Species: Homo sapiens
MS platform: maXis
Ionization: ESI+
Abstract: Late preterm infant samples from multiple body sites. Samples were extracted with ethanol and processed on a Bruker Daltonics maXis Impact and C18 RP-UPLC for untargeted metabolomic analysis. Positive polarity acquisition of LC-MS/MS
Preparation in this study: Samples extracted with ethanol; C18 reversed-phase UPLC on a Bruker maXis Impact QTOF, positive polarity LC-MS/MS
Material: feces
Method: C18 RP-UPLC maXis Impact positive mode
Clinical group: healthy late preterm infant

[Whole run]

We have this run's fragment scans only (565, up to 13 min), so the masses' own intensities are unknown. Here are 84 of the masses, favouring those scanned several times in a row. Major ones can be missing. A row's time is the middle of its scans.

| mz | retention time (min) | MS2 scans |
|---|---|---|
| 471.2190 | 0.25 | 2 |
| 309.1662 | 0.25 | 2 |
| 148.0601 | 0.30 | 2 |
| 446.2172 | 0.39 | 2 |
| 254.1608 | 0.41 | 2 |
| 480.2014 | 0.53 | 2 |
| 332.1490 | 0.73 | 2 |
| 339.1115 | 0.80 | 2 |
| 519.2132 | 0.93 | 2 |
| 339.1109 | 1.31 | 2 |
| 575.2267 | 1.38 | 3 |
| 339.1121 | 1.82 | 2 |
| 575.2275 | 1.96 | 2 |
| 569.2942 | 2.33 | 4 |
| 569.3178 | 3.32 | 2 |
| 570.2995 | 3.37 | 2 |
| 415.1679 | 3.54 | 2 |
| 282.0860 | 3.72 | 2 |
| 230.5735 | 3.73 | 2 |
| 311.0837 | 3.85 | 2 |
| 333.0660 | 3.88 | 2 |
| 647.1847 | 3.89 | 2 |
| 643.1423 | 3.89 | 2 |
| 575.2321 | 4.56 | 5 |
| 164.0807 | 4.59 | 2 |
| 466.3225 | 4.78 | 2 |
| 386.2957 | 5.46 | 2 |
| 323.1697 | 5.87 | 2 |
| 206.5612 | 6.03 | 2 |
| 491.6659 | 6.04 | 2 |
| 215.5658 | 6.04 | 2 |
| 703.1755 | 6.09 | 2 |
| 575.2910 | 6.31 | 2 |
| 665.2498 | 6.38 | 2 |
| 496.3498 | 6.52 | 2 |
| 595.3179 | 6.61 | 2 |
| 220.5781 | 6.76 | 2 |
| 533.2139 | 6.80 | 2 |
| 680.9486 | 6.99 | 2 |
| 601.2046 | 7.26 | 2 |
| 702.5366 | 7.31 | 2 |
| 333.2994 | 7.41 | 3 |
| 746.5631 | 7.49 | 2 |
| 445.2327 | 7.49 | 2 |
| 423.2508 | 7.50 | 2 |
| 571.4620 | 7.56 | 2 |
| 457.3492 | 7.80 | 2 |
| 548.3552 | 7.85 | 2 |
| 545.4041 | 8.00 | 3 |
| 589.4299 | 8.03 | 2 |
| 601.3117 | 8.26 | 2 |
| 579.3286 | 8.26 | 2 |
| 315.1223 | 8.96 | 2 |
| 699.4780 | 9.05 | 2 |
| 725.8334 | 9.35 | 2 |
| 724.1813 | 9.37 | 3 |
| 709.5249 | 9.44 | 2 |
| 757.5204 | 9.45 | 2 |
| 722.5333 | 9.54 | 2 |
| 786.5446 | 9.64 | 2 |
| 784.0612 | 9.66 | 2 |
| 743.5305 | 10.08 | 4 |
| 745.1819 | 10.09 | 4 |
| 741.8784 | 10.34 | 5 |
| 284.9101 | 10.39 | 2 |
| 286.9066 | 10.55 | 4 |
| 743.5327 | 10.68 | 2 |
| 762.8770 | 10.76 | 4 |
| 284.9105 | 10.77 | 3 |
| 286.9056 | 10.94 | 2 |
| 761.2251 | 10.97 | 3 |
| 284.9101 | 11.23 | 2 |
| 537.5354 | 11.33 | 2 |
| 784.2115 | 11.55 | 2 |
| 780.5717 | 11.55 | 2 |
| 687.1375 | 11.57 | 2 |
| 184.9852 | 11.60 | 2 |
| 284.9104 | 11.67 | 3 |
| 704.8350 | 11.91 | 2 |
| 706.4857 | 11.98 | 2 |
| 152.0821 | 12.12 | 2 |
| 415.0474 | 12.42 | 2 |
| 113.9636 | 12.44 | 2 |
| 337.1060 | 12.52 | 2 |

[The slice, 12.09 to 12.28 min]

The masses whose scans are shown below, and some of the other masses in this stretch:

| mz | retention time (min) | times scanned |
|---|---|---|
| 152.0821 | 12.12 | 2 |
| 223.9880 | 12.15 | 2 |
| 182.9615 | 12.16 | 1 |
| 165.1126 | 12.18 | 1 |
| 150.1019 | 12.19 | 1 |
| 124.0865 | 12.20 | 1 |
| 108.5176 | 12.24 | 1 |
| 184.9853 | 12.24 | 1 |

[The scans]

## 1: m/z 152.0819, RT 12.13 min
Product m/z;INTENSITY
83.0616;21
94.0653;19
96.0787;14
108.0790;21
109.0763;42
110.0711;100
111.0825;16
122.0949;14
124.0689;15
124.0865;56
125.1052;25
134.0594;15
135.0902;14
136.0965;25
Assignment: Ion C7H10N3O+, likely [M+H]+ of C7H9N3O; structure open.
Candidates for C7H11N3O2 [M+H-H2O]+, with the chance of each: 1-Methyl-L-histidine, Cn1cnc(CC(N)C(=O)O)c1 (17%); not listed (83%)
Peaks: 124.0865: C6H10N3+ (loss of CO); 110.0711: C5H8N3+ (loss of C2H2O); 109.0763: C6H9N2+ (loss of HNCO); 94.0653: C6H8N+ (loss of CH2N2O); 83.0616: C4H7N2+ (loss of C3H3NO)

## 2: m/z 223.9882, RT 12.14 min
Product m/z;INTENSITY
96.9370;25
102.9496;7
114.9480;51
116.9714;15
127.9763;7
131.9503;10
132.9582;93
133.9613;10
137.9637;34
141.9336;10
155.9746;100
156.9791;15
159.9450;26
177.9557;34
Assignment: Reads as inorganic or metal-containing ion.

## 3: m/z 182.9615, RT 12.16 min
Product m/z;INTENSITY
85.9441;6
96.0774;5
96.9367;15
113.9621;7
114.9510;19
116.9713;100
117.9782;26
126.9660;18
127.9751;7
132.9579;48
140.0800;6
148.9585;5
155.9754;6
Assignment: Reads as inorganic or metal-containing ion.

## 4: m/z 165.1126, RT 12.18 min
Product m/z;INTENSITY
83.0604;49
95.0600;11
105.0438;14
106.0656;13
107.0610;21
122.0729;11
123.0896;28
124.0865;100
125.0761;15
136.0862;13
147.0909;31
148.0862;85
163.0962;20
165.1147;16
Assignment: Ion formula probably C8H13N4+.
Peaks: 165.1147: C8H13N4+ (precursor); 148.0862: C8H10N3+ (loss of NH3); 136.0862: C7H10N3+ (loss of CH3N); 124.0865: C6H10N3+ (loss of C2H3N); 122.0729: C6H8N3+ (loss of C2H5N); 107.0610: C6H7N2+ (loss of C2H6N2); 106.0656: C7H8N+ (loss of CH5N3); 105.0438: C6H5N2+ (loss of C2H8N2); 95.0600: C5H7N2+ (loss of C3H6N2); 83.0604: C4H7N2+ (loss of C4H6N2)

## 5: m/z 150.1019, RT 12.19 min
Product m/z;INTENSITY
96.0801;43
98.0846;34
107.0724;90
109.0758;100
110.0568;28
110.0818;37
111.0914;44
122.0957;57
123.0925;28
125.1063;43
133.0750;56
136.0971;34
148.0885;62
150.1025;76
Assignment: Ion formula probably C8H12N3+.
Peaks: 150.1025: C8H12N3+ (precursor); 133.0750: C8H9N2+ (loss of NH3); 123.0925: C7H11N2+ (loss of HCN); 111.0914: C6H11N2+ (loss of C2HN); 109.0758: C6H9N2+ (loss of C2H3N); 96.0801: C6H10N+ (loss of C2H2N2)

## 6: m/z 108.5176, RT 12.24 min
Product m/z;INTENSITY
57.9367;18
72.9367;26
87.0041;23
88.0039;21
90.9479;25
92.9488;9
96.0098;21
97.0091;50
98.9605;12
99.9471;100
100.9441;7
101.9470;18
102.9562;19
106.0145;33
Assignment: Reads as inorganic or metal-containing ion. This scan alone may not settle the call.

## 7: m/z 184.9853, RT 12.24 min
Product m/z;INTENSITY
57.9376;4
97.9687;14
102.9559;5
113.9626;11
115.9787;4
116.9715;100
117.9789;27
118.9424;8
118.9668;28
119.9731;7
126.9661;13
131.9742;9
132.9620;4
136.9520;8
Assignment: Reads as inorganic or metal-containing ion.

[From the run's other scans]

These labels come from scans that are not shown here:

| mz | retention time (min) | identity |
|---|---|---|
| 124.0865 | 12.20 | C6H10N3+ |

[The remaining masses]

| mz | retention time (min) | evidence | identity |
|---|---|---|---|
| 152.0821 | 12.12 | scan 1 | probably C7H9N3O [M+H]+ |
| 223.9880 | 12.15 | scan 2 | probably an inorganic or metal-containing ion |
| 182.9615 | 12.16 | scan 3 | probably an inorganic or metal-containing ion |
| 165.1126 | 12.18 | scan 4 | tentatively C8H13N4+ |
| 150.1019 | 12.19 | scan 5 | tentatively C8H12N3+ |
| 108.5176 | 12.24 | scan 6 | probably an inorganic or metal-containing ion |
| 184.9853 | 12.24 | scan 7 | probably an inorganic or metal-containing ion |